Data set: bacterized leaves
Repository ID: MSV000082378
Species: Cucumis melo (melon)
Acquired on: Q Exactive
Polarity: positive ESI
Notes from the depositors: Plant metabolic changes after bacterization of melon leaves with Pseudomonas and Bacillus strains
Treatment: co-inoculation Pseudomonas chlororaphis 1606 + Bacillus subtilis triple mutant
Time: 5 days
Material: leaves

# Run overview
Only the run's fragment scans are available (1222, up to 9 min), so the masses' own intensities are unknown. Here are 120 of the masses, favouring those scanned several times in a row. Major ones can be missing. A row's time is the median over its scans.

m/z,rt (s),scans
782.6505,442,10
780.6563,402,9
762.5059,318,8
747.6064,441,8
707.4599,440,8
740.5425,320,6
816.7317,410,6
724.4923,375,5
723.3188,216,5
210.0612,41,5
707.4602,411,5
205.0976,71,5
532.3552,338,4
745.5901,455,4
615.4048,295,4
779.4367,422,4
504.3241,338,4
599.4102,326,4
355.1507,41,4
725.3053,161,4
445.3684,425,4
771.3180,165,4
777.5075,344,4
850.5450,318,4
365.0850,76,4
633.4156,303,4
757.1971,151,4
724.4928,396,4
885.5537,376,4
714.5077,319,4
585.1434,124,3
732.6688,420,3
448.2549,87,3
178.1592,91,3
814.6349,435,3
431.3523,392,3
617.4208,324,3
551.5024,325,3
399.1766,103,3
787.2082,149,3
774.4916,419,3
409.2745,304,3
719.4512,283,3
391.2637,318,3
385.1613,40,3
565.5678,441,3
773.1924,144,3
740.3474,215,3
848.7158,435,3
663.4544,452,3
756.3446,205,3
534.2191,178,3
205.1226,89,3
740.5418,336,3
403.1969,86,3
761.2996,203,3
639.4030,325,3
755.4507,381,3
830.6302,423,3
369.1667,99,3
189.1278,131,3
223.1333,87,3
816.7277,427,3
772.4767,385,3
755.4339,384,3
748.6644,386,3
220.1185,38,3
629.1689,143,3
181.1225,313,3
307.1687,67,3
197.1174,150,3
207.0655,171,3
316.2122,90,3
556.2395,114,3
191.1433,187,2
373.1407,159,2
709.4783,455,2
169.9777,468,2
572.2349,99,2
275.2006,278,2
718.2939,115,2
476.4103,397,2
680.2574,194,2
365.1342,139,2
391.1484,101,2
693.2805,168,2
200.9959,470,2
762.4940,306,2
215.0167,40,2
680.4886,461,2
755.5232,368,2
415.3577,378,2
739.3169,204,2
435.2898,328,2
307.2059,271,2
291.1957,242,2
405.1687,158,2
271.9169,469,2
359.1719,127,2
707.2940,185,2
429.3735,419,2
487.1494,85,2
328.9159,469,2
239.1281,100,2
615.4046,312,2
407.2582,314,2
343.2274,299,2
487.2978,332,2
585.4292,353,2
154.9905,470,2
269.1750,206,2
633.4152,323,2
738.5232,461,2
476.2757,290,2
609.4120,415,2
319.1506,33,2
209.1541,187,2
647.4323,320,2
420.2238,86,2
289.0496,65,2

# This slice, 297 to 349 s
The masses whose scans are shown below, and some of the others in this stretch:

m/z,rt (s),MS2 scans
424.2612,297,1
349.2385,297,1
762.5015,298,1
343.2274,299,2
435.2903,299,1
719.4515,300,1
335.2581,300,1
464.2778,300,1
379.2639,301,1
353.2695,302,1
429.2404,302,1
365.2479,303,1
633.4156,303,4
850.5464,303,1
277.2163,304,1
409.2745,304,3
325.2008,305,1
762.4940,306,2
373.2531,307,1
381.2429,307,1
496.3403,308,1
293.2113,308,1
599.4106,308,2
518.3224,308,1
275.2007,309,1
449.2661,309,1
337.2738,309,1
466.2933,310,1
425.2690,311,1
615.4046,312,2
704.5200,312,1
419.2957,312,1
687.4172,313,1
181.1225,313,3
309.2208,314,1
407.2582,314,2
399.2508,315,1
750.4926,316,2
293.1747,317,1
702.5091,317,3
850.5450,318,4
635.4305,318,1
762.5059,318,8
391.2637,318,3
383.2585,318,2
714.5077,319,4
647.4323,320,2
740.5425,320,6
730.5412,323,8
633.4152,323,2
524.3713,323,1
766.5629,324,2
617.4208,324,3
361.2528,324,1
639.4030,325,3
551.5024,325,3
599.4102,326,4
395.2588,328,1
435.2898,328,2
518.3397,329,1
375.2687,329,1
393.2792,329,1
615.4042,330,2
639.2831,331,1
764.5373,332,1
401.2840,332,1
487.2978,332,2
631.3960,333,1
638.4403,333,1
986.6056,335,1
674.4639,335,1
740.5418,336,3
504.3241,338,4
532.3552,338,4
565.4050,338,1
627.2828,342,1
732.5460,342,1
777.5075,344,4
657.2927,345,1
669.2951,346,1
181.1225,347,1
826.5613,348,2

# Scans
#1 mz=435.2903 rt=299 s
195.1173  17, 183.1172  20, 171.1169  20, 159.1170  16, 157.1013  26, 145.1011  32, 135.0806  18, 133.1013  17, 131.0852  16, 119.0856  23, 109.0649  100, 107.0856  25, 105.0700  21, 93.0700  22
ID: Level 3: related to the [M+H]+ ion of Drospirenone, CC12CCC(=O)C=C1C1CC1C1C2CCC2(C)C1C1CC1C21CCC(=O)O1, with +C5H8 (+68.0626 Da). So [M+H]+ of C29H38O3. The formula is firmer than the structure.
Fragment ions: 105.0700 = C8H9+; 107.0856 = C8H11+; 109.0649 = C7H9O+; 119.0856 = C9H11+; 131.0852 = C10H11+; 133.1013 = C10H13+; 135.0806 = C9H11O+; 145.1011 = C11H13+; 157.1013 = C12H13+; 159.1170 = C12H15+; 171.1169 = C13H15+; 195.1173 = C15H15+

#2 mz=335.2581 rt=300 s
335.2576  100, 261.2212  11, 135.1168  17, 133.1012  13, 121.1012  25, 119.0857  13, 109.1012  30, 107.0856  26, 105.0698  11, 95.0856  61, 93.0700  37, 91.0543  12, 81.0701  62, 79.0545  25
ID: Ion formula C21H35O3+; adduct and structure open.
Fragment ions: 79.0545 = C6H7+; 81.0701 = C6H9+; 91.0543 = C7H7+; 93.0700 = C7H9+; 95.0856 = C7H11+; 105.0698 = C8H9+; 107.0856 = C8H11+; 109.1012 = C8H13+; 119.0857 = C9H11+; 121.1012 = C9H13+; 133.1012 = C10H13+; 135.1168 = C10H15+; 261.2212 = C18H29O+ (C3H6O2 lost); 335.2576 = C21H35O3+ (precursor)

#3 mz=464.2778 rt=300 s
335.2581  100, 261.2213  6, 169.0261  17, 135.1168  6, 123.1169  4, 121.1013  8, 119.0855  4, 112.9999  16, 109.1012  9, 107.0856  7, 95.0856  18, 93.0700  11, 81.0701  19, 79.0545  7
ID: Ion formula C22H43NO7P+; adduct and structure open. Class: Glycerophospholipids.
Fragment ions: 79.0545 = C6H7+; 81.0701 = C6H9+; 93.0700 = C7H9+; 95.0856 = C7H11+; 107.0856 = C8H11+; 109.1012 = C8H13+; 112.9999 = CH6O4P+; 121.1013 = C9H13+; 135.1168 = C10H15+; 169.0261 = C4H10O5P+; 261.2213 = C18H29O+; 335.2581 = C21H35O3+

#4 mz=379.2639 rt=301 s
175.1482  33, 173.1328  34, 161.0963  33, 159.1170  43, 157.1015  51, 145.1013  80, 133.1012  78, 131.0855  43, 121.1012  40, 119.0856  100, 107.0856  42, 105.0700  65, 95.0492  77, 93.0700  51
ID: Ion formula C26H35O2+; adduct and structure open.
Fragment ions: 93.0700 = C7H9+; 95.0492 = C6H7O+; 105.0700 = C8H9+; 107.0856 = C8H11+; 119.0856 = C9H11+; 121.1012 = C9H13+; 131.0855 = C10H11+; 133.1012 = C10H13+; 145.1013 = C11H13+; 157.1015 = C12H13+; 159.1170 = C12H15+; 161.0963 = C11H13O+; 173.1328 = C13H17+; 175.1482 = C13H19+

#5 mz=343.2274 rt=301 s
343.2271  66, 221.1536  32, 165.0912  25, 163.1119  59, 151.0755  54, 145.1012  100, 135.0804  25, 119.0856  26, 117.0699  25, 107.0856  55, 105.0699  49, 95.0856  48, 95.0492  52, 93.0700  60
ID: Ion formula C22H31O3+; adduct and structure open.
Fragment ions: 93.0700 = C7H9+; 95.0492 = C6H7O+; 95.0856 = C7H11+; 105.0699 = C8H9+; 107.0856 = C8H11+; 117.0699 = C9H9+; 119.0856 = C9H11+; 135.0804 = C9H11O+; 145.1012 = C11H13+ (C11H18O3 lost); 151.0755 = C9H11O2+ (C13H20O lost); 163.1119 = C11H15O+ (C11H16O2 lost); 165.0912 = C10H13O2+ (C12H18O lost); 221.1536 = C14H21O2+ (C8H10O lost); 343.2271 = C22H31O3+ (precursor)

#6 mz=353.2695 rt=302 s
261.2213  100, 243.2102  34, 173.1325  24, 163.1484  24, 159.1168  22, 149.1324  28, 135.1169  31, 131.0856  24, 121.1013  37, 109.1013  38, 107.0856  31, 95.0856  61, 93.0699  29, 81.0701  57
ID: Ion formula C21H37O4+; adduct and structure open. Class: Fatty Acyls.
Fragment ions: 81.0701 = C6H9+; 93.0699 = C7H9+; 95.0856 = C7H11+; 107.0856 = C8H11+; 109.1013 = C8H13+; 121.1013 = C9H13+; 131.0856 = C10H11+; 135.1169 = C10H15+; 149.1324 = C11H17+; 159.1168 = C12H15+; 163.1484 = C12H19+ (C9H18O4 lost); 173.1325 = C13H17+; 243.2102 = C18H27+; 261.2213 = C18H29O+ (C3H8O3 lost)

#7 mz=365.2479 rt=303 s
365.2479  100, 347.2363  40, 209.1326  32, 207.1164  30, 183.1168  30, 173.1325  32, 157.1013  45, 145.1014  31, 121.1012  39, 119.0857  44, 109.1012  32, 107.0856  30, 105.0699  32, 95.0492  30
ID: Ion formula C25H33O2+; adduct and structure open.
Fragment ions: 95.0492 = C6H7O+; 105.0699 = C8H9+; 107.0856 = C8H11+; 109.1012 = C8H13+; 119.0857 = C9H11+; 121.1012 = C9H13+; 145.1014 = C11H13+; 157.1013 = C12H13+; 173.1325 = C13H17+ (C12H16O2 lost); 183.1168 = C14H15+ (C11H18O2 lost); 207.1164 = C16H15+ (C9H18O2 lost); 209.1326 = C16H17+ (C9H16O2 lost); 347.2363 = C25H31O+ (H2O lost); 365.2479 = C25H33O2+ (precursor)

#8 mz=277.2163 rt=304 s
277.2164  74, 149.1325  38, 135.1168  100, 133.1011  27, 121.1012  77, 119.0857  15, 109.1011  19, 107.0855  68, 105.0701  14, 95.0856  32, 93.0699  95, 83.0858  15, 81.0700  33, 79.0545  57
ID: Ion formula C18H29O2+; adduct and structure open.
Fragment ions: 79.0545 = C6H7+ (C12H22O2 lost); 81.0700 = C6H9+ (C12H20O2 lost); 83.0858 = C6H11+ (C12H18O2 lost); 93.0699 = C7H9+ (C11H20O2 lost); 95.0856 = C7H11+ (C11H18O2 lost); 105.0701 = C8H9+ (C10H20O2 lost); 107.0855 = C8H11+ (C10H18O2 lost); 109.1011 = C8H13+ (C10H16O2 lost); 119.0857 = C9H11+ (C9H18O2 lost); 121.1012 = C9H13+ (C9H16O2 lost); 133.1011 = C10H13+ (C8H16O2 lost); 135.1168 = C10H15+ (C8H14O2 lost); 149.1325 = C11H17+ (C7H12O2 lost); 277.2164 = C18H29O2+ (precursor)

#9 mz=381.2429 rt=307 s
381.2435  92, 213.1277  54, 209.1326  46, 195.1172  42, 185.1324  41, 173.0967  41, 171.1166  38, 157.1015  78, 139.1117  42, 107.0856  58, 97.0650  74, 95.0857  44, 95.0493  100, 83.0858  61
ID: Ion formula C25H33O3+; adduct and structure open.
Fragment ions: 83.0858 = C6H11+; 95.0493 = C6H7O+; 95.0857 = C7H11+; 97.0650 = C6H9O+; 107.0856 = C8H11+; 139.1117 = C9H15O+; 157.1015 = C12H13+; 171.1166 = C13H15+; 173.0967 = C12H13O+; 185.1324 = C14H17+ (C11H16O3 lost); 195.1172 = C15H15+ (C10H18O3 lost); 209.1326 = C16H17+ (C9H16O3 lost); 213.1277 = C15H17O+ (C10H16O2 lost); 381.2435 = C25H33O3+ (precursor)

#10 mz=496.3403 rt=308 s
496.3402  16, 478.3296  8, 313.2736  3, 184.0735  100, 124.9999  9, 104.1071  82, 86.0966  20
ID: [M+H]+ of LPC 16:0, C24H50NO7P (rule-based lipid annotation).
Fragment ions: 86.0966 = C5H12N+; 104.1071 = C5H14NO+; 124.9999 = C2H6O4P+; 184.0735 = C5H15NO4P+; 478.3296 = C24H49NO6P+ (H2O lost); 496.3402 = C24H51NO7P+ (precursor)

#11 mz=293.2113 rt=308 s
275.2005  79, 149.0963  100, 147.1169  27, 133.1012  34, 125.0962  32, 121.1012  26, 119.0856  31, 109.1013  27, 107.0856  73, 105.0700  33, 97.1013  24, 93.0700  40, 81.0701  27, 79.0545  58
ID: Tentatively the lipid FA 18:4;O (C18H28O3, [M+H]+).
Fragment ions: 79.0545 = C6H7+; 81.0701 = C6H9+; 93.0700 = C7H9+; 97.1013 = C7H13+ (C11H16O3 lost); 105.0700 = C8H9+ (C10H20O3 lost); 107.0856 = C8H11+ (C10H18O3 lost); 109.1013 = C8H13+ (C10H16O3 lost); 119.0856 = C9H11+ (C9H18O3 lost); 121.1012 = C9H13+ (C9H16O3 lost); 125.0962 = C8H13O+ (C10H16O2 lost); 133.1012 = C10H13+ (C8H16O3 lost); 147.1169 = C11H15+ (C7H14O3 lost); 149.0963 = C10H13O+ (C8H16O2 lost); 275.2005 = C18H27O2+ (H2O lost)

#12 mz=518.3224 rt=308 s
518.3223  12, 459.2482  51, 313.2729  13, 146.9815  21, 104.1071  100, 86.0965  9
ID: Elutes with scan 10, and together they fit one molecule, C24H50NO7P, as [M+H]+ there and [M+Na]+ here. [M+Na]+ of LPC 16:0, C24H50NO7P; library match, given at the level the spectrum supports. The spectrum gives chain length, not branching or attachment site. (lysophosphatidylcholine).
Fragment ions: 86.0965 = C5H12N+; 104.1071 = C5H14NO+; 146.9815 = C2H5NaO4P+; 313.2729 = C19H37O3+; 459.2482 = C21H41NaO7P+ (C3H9N lost); 518.3223 = C24H50NNaO7P+ (precursor)

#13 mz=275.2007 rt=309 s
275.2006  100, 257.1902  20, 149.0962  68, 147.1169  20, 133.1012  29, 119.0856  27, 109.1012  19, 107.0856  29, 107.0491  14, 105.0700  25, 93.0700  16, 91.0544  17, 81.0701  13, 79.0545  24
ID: Comes out with scan 11, and together they fit one molecule, C18H28O3, as [M+H]+ there and [M+H-H2O]+ here. So this ion is probably C18H27O2+.
Fragment ions: 79.0545 = C6H7+ (C12H20O2 lost); 81.0701 = C6H9+ (C12H18O2 lost); 91.0544 = C7H7+ (C11H20O2 lost); 93.0700 = C7H9+ (C11H18O2 lost); 105.0700 = C8H9+ (C10H18O2 lost); 107.0491 = C7H7O+ (C11H20O lost); 107.0856 = C8H11+ (C10H16O2 lost); 109.1012 = C8H13+ (C10H14O2 lost); 119.0856 = C9H11+ (C9H16O2 lost); 133.1012 = C10H13+ (C8H14O2 lost); 147.1169 = C11H15+ (C7H12O2 lost); 149.0962 = C10H13O+ (C8H14O lost); 257.1902 = C18H25O+ (H2O lost); 275.2006 = C18H27O2+ (precursor)

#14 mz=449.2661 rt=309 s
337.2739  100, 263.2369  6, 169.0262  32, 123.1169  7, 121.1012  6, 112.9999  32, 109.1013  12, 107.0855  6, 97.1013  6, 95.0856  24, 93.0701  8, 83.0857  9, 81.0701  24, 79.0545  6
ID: Likely formula C22H41O7P ([M+H]+, ion C22H42O7P+). Class: Glycerophospholipids.
Fragment ions: 79.0545 = C6H7+; 81.0701 = C6H9+; 83.0857 = C6H11+; 93.0701 = C7H9+; 95.0856 = C7H11+; 97.1013 = C7H13+; 107.0855 = C8H11+; 109.1013 = C8H13+; 112.9999 = CH6O4P+; 121.1012 = C9H13+; 123.1169 = C9H15+; 169.0262 = C4H10O5P+; 263.2369 = C18H31O+ (C4H11O6P lost); 337.2739 = C21H37O3+ (CH5O4P lost)
Chance of each structure for C22H41O7P [M+H]+: 0.44 CCCCCC=CCC=CCCCCCCCC(=O)OCC(O)COP(=O)(O)OC; 0.05 CCCCCC=CCC=CCCCCCCCC(=O)OC(CO)COP(=O)(O)OC (in silico); 0.51 none of these

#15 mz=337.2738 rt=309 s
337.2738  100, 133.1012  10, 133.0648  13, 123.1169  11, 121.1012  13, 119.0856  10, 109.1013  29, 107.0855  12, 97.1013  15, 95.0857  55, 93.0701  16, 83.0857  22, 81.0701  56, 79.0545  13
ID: Ion formula C21H37O3+; adduct and structure open.
Fragment ions: 79.0545 = C6H7+; 81.0701 = C6H9+; 83.0857 = C6H11+; 93.0701 = C7H9+; 95.0857 = C7H11+; 97.1013 = C7H13+; 107.0855 = C8H11+; 109.1013 = C8H13+; 119.0856 = C9H11+; 121.1012 = C9H13+; 123.1169 = C9H15+; 133.0648 = C9H9O+; 133.1012 = C10H13+; 337.2738 = C21H37O3+ (precursor)

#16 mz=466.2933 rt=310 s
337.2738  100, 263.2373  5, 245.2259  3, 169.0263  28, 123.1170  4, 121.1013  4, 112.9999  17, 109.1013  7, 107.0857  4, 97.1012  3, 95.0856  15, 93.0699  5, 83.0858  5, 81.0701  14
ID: Comes out with scan 14, and together they fit one molecule, C22H41O7P, as [M+H]+ there and [M+NH4]+ here. Tentatively CCCCCC=CCC=CCCCCCCCC(=O)OCC(O)COP(=O)(O)OC or a related isomer (C22H41O7P, [M+NH4]+). Class: Glycerophospholipids.
Fragment ions: 81.0701 = C6H9+; 83.0858 = C6H11+; 93.0699 = C7H9+; 95.0856 = C7H11+; 109.1013 = C8H13+; 112.9999 = CH6O4P+; 169.0263 = C4H10O5P+; 263.2373 = C18H31O+; 337.2738 = C21H37O3+

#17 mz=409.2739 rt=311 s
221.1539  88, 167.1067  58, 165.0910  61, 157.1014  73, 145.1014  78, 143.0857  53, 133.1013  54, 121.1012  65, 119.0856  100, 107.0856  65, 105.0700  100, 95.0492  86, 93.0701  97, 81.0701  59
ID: Likely formula C27H36O3 ([M+H]+, ion C27H37O3+).
Fragment ions: 81.0701 = C6H9+; 93.0701 = C7H9+; 95.0492 = C6H7O+; 105.0700 = C8H9+; 107.0856 = C8H11+; 119.0856 = C9H11+; 121.1012 = C9H13+; 133.1013 = C10H13+; 143.0857 = C11H11+; 145.1014 = C11H13+; 157.1014 = C12H13+; 165.0910 = C10H13O2+; 167.1067 = C10H15O2+; 221.1539 = C14H21O2+ (C13H16O lost)
Chance of each structure for C27H36O3 [M+H]+: 0.23 Apo-10'-violaxanthal, CC(C=CC=O)=CC=CC=C(C)C=CC=C(C)C=CC12OC1(C)CC(O)CC2(C)C; 0.05 CC(C=CC=O)=CC=CC=C(C)C=CC=C(C)C1C=C2C(C)(C)CC(O)CC2(C)O1 (in silico); 0.03 CC(=O)CCCC(C)(C)C(=O)C=CC(C)=CC=CC(C)=CC=CC=C(C)C=CC=O; 0.69 none of these

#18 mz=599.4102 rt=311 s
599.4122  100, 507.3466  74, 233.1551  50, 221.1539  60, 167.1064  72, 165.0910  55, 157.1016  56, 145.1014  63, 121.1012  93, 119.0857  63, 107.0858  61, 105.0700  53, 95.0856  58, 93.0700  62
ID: Ion formula C40H55O4+; adduct and structure open. Class: Prenol lipids.
Fragment ions: 93.0700 = C7H9+; 95.0856 = C7H11+; 105.0700 = C8H9+; 107.0858 = C8H11+; 119.0857 = C9H11+; 121.1012 = C9H13+; 145.1014 = C11H13+; 157.1016 = C12H13+; 165.0910 = C10H13O2+; 167.1064 = C10H15O2+; 221.1539 = C14H21O2+; 507.3466 = C33H47O4+ (C7H8 lost); 599.4122 = C40H55O4+ (precursor)

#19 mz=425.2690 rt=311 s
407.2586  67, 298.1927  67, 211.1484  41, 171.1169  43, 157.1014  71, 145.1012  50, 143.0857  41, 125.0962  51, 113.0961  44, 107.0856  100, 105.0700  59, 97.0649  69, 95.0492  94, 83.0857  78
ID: Ion formula C27H37O4+; adduct and structure open.
Fragment ions: 83.0857 = C6H11+; 95.0492 = C6H7O+; 97.0649 = C6H9O+; 105.0700 = C8H9+; 107.0856 = C8H11+; 113.0961 = C7H13O+; 125.0962 = C8H13O+; 143.0857 = C11H11+; 145.1012 = C11H13+; 157.1014 = C12H13+; 171.1169 = C13H15+; 211.1484 = C16H19+; 298.1927 = C20H26O2+•; 407.2586 = C27H35O3+ (H2O lost)

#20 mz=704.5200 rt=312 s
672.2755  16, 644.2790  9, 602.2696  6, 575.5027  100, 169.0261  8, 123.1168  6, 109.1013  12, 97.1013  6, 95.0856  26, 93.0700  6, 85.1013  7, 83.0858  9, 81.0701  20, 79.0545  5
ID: Ion formula probably C38H75NO8P+.
Fragment ions: 79.0545 = C6H7+; 81.0701 = C6H9+; 83.0858 = C6H11+; 85.1013 = C6H13+; 93.0700 = C7H9+; 95.0856 = C7H11+; 97.1013 = C7H13+; 109.1013 = C8H13+; 123.1168 = C9H15+; 169.0261 = C4H10O5P+; 575.5027 = C37H67O4+

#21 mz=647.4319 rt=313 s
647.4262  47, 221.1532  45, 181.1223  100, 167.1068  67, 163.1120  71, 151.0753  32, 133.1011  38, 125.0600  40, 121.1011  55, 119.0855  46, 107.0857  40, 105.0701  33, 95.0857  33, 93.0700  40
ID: Candidate ion formulas, none certain: C41H59O6+ 0.76. If right, neutral C41H58O6, [M+H]+. Under C41H59O6+: fragment formulas: 221.1532 C14H21O2+, 181.1223 C11H17O2+, 167.1068 C10H15O2+, 163.1120 C11H15O+, 151.0753 C9H11O2+, 133.1011 C10H13+, 125.0600 C7H9O2+, 121.1011 C9H13+, 119.0855 C9H11+, 107.0857 C8H11+, 105.0701 C8H9+, 95.0857 C7H11+, 93.0700 C7H9+. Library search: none.

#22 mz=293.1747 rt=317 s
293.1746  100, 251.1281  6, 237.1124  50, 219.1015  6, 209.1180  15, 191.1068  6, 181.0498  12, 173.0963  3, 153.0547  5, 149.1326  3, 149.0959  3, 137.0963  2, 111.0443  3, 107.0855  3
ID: Likely formula C17H24O4 ([M+H]+, ion C17H25O4+).
Fragment ions: 107.0855 = C8H11+ (C9H14O4 lost); 111.0443 = C6H7O2+ (C11H18O2 lost); 149.0959 = C10H13O+ (C7H12O3 lost); 149.1326 = C11H17+ (C6H8O4 lost); 153.0547 = C8H9O3+ (C9H16O lost); 173.0963 = C12H13O+ (C5H12O3 lost); 181.0498 = C9H9O4+ (C8H16 lost); 191.1068 = C12H15O2+ (C5H10O2 lost); 209.1180 = C12H17O3+ (C5H8O lost); 219.1015 = C13H15O3+ (C4H10O lost); 237.1124 = C13H17O4+ (C4H8 lost); 251.1281 = C14H19O4+ (C3H6 lost); 293.1746 = C17H25O4+ (precursor)

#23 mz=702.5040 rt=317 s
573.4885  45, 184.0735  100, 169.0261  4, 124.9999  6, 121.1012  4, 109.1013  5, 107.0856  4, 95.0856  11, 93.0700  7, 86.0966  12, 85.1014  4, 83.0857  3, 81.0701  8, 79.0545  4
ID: PC 30:2, C38H72NO8P, [M+H]+; phosphatidylcholine by its class-specific fragments.
Fragment ions: 79.0545 = C6H7+; 81.0701 = C6H9+; 86.0966 = C5H12N+; 93.0700 = C7H9+; 95.0856 = C7H11+; 107.0856 = C8H11+; 109.1013 = C8H13+; 121.1012 = C9H13+; 124.9999 = C2H6O4P+; 169.0261 = C4H10O5P+; 184.0735 = C5H15NO4P+; 573.4885 = C37H65O4+

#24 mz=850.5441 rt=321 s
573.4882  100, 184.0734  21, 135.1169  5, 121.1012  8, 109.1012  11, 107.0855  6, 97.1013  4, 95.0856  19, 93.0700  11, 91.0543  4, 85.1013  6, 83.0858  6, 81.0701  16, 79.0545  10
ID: Ion formula C43H81NO13P+; adduct and structure open. Class: Glycerophospholipids.
Fragment ions: 79.0545 = C6H7+; 81.0701 = C6H9+; 83.0858 = C6H11+; 85.1013 = C6H13+; 91.0543 = C7H7+; 93.0700 = C7H9+; 95.0856 = C7H11+; 97.1013 = C7H13+; 107.0855 = C8H11+; 109.1012 = C8H13+; 121.1012 = C9H13+; 135.1169 = C10H15+; 184.0734 = C5H15NO4P+; 573.4882 = C37H65O4+

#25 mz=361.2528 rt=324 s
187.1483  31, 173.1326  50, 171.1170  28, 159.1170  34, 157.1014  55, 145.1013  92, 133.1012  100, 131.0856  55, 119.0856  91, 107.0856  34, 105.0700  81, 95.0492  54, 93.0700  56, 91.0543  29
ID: Ion C21H38KO2+; neutral C21H38O2, RDBE 3; structure open.
Fragment ions: 91.0543 = C7H7+; 93.0700 = C7H9+; 95.0492 = C6H7O+; 105.0700 = C8H9+; 107.0856 = C8H11+; 119.0856 = C9H11+; 131.0856 = C10H11+; 133.1012 = C10H13+; 145.1013 = C11H13+; 159.1170 = C12H15+; 173.1326 = C13H17+; 187.1483 = C14H19+

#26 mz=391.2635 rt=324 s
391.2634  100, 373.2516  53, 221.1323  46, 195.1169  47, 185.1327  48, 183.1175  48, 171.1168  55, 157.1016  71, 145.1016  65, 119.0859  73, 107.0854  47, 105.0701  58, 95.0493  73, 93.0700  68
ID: Ion formula probably C27H35O2+.
Fragment ions: 93.0700 = C7H9+; 95.0493 = C6H7O+; 105.0701 = C8H9+; 107.0854 = C8H11+; 119.0859 = C9H11+; 145.1016 = C11H13+; 157.1016 = C12H13+; 171.1168 = C13H15+; 183.1175 = C14H15+; 185.1327 = C14H17+; 195.1169 = C15H15+ (C12H20O2 lost); 221.1323 = C17H17+ (C10H18O2 lost); 373.2516 = C27H33O+ (H2O lost); 391.2634 = C27H35O2+ (precursor)

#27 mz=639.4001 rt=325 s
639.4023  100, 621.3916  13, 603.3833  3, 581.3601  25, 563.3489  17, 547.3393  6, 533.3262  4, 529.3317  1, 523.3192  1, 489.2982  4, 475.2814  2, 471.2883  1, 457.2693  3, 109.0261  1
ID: Ion formula probably C40H56NaO5+. This ion alone may not settle the call.
Fragment ions: 109.0261 = C4H6NaO2+; 475.2814 = C29H40NaO4+ (C11H16O lost); 523.3192 = C34H44NaO3+ (C6H12O2 lost); 547.3393 = C33H48NaO5+ (C7H8 lost); 563.3489 = C37H48NaO3+ (C3H8O2 lost); 581.3601 = C37H50NaO4+ (C3H6O lost); 621.3916 = C40H54NaO4+ (H2O lost); 639.4023 = C40H56NaO5+ (precursor)

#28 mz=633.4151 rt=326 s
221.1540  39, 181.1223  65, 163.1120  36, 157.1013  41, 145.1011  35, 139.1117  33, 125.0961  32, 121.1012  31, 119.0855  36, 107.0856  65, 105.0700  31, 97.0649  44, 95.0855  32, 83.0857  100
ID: Ion formula C40H57O6+; adduct and structure open.
Fragment ions: 83.0857 = C6H11+; 95.0855 = C7H11+; 97.0649 = C6H9O+; 105.0700 = C8H9+; 107.0856 = C8H11+; 119.0855 = C9H11+; 121.1012 = C9H13+; 125.0961 = C8H13O+; 139.1117 = C9H15O+; 145.1011 = C11H13+; 157.1013 = C12H13+; 163.1120 = C11H15O+; 181.1223 = C11H17O2+; 221.1540 = C14H21O2+

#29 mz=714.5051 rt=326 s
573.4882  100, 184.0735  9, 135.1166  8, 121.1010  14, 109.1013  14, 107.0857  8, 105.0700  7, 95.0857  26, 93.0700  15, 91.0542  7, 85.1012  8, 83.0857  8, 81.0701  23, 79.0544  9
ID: Ion formula C39H73NO8P+; adduct and structure open. Class: Glycerophospholipids.
Fragment ions: 79.0544 = C6H7+; 81.0701 = C6H9+; 83.0857 = C6H11+; 85.1012 = C6H13+; 91.0542 = C7H7+; 93.0700 = C7H9+; 95.0857 = C7H11+; 105.0700 = C8H9+; 107.0857 = C8H11+; 109.1013 = C8H13+; 121.1010 = C9H13+; 135.1166 = C10H15+; 184.0735 = C5H15NO4P+; 573.4882 = C37H65O4+ (C2H8NO4P lost)

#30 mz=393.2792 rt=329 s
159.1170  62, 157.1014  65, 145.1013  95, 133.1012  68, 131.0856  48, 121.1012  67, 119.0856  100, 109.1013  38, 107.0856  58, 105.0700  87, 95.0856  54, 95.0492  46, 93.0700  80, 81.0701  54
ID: Likely formula C27H36O2 ([M+H]+, ion C27H37O2+). Class: Prenol lipids.
Fragment ions: 81.0701 = C6H9+; 93.0700 = C7H9+; 95.0492 = C6H7O+; 95.0856 = C7H11+; 105.0700 = C8H9+; 107.0856 = C8H11+; 109.1013 = C8H13+; 119.0856 = C9H11+; 121.1012 = C9H13+; 131.0856 = C10H11+; 133.1012 = C10H13+; 145.1013 = C11H13+; 157.1014 = C12H13+; 159.1170 = C12H15+
Chance of each structure for C27H36O2 [M+H]+: 0.37 3-hydroxy-10'-apo-alpha-carotenal, CC(C=CC=O)=CC=CC=C(C)C=CC=C(C)C=CC1C(C)=CC(O)CC1(C)C; 0.63 none of these

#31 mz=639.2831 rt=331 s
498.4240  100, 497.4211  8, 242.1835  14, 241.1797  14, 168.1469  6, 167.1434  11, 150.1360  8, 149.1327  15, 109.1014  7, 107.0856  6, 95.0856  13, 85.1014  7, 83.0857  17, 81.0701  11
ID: Ion formula C36H39N4O7+; adduct and structure open. This scan alone may not settle the call. Some main peaks are unassigned, so the spectrum may be mixed.

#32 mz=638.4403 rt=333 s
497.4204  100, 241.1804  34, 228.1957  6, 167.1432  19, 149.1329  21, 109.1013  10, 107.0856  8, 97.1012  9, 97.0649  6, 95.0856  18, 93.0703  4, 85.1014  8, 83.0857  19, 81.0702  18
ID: Ion formula C32H65NO9P+; adduct and structure open. Class: Glycerophospholipids.
Fragment ions: 81.0702 = C6H9+; 83.0857 = C6H11+; 85.1014 = C6H13+; 95.0856 = C7H11+; 97.0649 = C6H9O+; 97.1012 = C7H13+; 107.0856 = C8H11+; 109.1013 = C8H13+; 149.1329 = C11H17+; 167.1432 = C11H19O+; 228.1957 = C13H26NO2+; 241.1804 = C14H25O3+; 497.4204 = C30H57O5+ (C2H8NO4P lost)

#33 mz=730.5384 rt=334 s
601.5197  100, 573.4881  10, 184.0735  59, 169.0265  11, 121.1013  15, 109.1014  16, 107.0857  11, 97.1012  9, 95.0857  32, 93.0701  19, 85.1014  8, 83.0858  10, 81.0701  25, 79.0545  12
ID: Ion formula C40H77NO8P+; adduct and structure open. Class: Glycerophospholipids.
Fragment ions: 79.0545 = C6H7+; 81.0701 = C6H9+; 83.0858 = C6H11+; 85.1014 = C6H13+; 93.0701 = C7H9+; 95.0857 = C7H11+; 97.1012 = C7H13+; 107.0857 = C8H11+; 109.1014 = C8H13+; 121.1013 = C9H13+; 169.0265 = C4H10O5P+; 184.0735 = C5H15NO4P+; 573.4881 = C37H65O4+; 601.5197 = C39H69O4+

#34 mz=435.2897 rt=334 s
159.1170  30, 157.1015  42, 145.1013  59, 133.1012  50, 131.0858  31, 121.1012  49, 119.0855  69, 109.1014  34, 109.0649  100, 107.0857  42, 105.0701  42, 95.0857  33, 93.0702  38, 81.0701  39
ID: Ion formula C29H39O3+; adduct and structure open.
Fragment ions: 81.0701 = C6H9+; 93.0702 = C7H9+; 95.0857 = C7H11+; 105.0701 = C8H9+; 107.0857 = C8H11+; 109.0649 = C7H9O+; 109.1014 = C8H13+; 119.0855 = C9H11+; 121.1012 = C9H13+; 131.0858 = C10H11+; 133.1012 = C10H13+; 145.1013 = C11H13+; 157.1015 = C12H13+; 159.1170 = C12H15+

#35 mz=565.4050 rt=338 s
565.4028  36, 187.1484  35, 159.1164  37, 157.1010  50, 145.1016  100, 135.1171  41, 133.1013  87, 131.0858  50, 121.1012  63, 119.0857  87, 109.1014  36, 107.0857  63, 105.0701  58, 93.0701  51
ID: Ion formula C40H53O2+; adduct and structure open. Class: Prenol lipids.
Fragment ions: 93.0701 = C7H9+; 105.0701 = C8H9+; 107.0857 = C8H11+; 109.1014 = C8H13+; 119.0857 = C9H11+; 121.1012 = C9H13+; 131.0858 = C10H11+; 133.1013 = C10H13+; 135.1171 = C10H15+; 145.1016 = C11H13+; 157.1010 = C12H13+; 159.1164 = C12H15+; 187.1484 = C14H19+; 565.4028 = C40H53O2+ (precursor)

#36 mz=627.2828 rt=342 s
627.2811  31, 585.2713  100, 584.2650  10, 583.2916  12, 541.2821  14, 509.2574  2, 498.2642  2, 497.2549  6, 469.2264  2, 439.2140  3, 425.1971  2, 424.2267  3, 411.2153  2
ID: Likely formula C35H38N4O7 ([M+H]+, ion C35H39N4O7+). Class: Tetrapyrroles and derivatives. This scan alone may not settle the call.
Fragment ions: 541.2821 = C32H37N4O4+ (C3H2O3 lost); 583.2916 = C34H39N4O5+ (CO2 lost); 585.2713 = C33H37N4O6+ (C2H2O lost); 627.2811 = C35H39N4O7+ (precursor)
Chance of each structure for C35H38N4O7 [M+H]+: 0.31 CCC1c2cc3[nH]c4c(c3C)C(=O)C(O)(C(=O)OC)c4c3nc(cc4[nH]c(cc(n2)C1C)c(C(C)=O)c4C)C(C)C3CCC(=O)O; 0.69 none of these

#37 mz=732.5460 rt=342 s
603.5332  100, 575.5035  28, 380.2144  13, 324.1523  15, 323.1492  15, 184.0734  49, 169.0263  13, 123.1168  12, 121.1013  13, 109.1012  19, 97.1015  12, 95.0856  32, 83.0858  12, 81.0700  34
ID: By mass alone: 123.1168 C9H15+, 121.1013 C9H13+, 109.1012 C8H13+, 97.1015 C7H13+, 95.0856 C7H11+, 83.0858 C6H11+, 81.0700 C6H9+. No formula scored well. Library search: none.

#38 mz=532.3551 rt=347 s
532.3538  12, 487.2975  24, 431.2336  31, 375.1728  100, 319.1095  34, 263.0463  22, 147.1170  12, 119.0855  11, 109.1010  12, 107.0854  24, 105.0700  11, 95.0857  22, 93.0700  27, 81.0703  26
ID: Precursor loses C2H7N to 487.2975. By mass alone: 147.1170 C11H15+, 119.0855 C9H11+, 109.1010 C8H13+, 107.0854 C8H11+, 105.0700 C8H9+, 95.0857 C7H11+, 93.0700 C7H9+, 81.0703 C6H9+. Candidate ion formulas, none certain: C31H51NO4P+ 0.19. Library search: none.

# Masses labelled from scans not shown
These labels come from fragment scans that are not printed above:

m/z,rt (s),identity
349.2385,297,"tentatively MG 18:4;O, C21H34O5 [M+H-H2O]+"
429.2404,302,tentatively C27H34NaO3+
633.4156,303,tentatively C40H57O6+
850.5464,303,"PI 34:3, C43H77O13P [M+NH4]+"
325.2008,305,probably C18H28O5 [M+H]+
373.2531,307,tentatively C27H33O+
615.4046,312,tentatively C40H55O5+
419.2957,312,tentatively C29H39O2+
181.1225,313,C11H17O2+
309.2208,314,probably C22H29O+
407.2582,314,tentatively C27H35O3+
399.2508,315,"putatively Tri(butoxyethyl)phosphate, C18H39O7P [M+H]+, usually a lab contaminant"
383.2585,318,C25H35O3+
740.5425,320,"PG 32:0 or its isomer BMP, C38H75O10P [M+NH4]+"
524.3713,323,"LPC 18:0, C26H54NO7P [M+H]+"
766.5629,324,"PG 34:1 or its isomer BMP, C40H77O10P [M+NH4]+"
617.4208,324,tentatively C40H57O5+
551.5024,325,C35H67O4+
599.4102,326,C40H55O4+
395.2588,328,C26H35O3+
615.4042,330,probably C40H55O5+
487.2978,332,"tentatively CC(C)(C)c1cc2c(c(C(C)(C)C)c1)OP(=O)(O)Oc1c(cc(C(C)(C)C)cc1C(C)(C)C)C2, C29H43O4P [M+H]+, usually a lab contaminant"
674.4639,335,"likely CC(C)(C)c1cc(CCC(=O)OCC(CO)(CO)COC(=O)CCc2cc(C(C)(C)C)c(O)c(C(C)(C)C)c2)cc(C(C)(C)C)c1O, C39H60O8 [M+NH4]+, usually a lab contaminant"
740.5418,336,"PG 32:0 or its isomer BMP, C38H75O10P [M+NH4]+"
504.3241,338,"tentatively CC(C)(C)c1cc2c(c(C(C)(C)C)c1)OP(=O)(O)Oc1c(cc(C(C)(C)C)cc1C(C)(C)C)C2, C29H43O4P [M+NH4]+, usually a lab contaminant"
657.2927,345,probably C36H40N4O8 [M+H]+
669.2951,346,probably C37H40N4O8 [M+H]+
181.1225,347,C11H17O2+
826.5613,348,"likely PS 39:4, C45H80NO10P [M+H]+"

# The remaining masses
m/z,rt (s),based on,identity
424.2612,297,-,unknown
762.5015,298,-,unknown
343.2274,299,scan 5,C22H31O3+
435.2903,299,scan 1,probably C29H38O3 [M+H]+
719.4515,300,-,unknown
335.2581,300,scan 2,C21H35O3+
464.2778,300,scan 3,C22H43NO7P+
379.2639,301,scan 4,C26H35O2+
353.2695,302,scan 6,C21H37O4+
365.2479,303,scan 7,C25H33O2+
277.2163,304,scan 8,C18H29O2+
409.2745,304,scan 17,probably C27H36O3 [M+H]+
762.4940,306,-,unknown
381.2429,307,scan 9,C25H33O3+
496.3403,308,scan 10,"LPC 16:0, C24H50NO7P [M+H]+"
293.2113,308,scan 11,"tentatively FA 18:4;O, C18H28O3 [M+H]+"
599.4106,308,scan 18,C40H55O4+
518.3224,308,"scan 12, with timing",probably [M+Na]+ of the molecule that gives 496.3403 (LPC 16:0)
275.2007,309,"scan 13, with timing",probably [M+H-H2O]+ of the molecule that gives 293.2113 (tentatively FA 18:4;O)
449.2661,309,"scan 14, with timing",probably [M+H]+ of the molecule that gives 466.2933 (tentatively CCCCCC=CCC=CCCCCCCCC(=O)OCC(O)COP(=O)(O)OC or an isomer)
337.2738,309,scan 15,C21H37O3+
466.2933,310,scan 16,"tentatively CCCCCC=CCC=CCCCCCCCC(=O)OCC(O)COP(=O)(O)OC or an isomer, C22H41O7P [M+NH4]+"
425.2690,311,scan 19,C27H37O4+
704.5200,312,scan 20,tentatively C38H75NO8P+
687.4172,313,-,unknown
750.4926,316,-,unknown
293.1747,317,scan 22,probably C17H24O4 [M+H]+
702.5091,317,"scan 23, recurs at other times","PC 30:2, C38H72NO8P [M+H]+ (perhaps background, or a peak's tail)"
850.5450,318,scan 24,C43H81NO13P+
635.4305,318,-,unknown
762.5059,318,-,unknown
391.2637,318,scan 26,tentatively C27H35O2+
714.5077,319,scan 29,C39H73NO8P+
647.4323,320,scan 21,unknown
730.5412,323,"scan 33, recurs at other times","C40H77NO8P+ (perhaps background, or a peak's tail)"
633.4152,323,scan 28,C40H57O6+
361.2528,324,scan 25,C21H38KO2+
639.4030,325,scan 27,tentatively C40H56NaO5+
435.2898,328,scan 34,C29H39O3+
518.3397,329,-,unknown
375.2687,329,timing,probably [M+H-H2O]+ of the molecule that gives 393.2792 (C27H36O2)
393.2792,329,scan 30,probably C27H36O2 [M+H]+
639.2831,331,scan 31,probably C36H39N4O7+ (the spectrum may be mixed)
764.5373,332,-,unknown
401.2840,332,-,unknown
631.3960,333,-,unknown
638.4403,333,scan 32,C32H65NO9P+
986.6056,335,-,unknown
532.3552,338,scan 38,unknown
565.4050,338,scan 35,C40H53O2+
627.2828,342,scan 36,probably C35H38N4O7 [M+H]+
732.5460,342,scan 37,unknown
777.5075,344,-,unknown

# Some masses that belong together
- At 308 s, 2 masses probably come from one molecule, LPC 16:0 (C24H50NO7P): 496.3403 [M+H]+ and 518.3224 [M+Na]+.
- At 308 s, 2 masses probably come from one molecule, tentatively FA 18:4;O (C18H28O3): 293.2113 [M+H]+ and 275.2007 [M+H-H2O]+.
- At 310 s, 2 masses probably come from one molecule, tentatively CCCCCC=CCC=CCCCCCCCC(=O)OCC(O)COP(=O)(O)OC or an isomer (C22H41O7P): 466.2933 [M+NH4]+ and 449.2661 [M+H]+.
- At 329 s, 2 masses probably come from one molecule, C27H36O2: 393.2792 [M+H]+ and 375.2687 [M+H-H2O]+.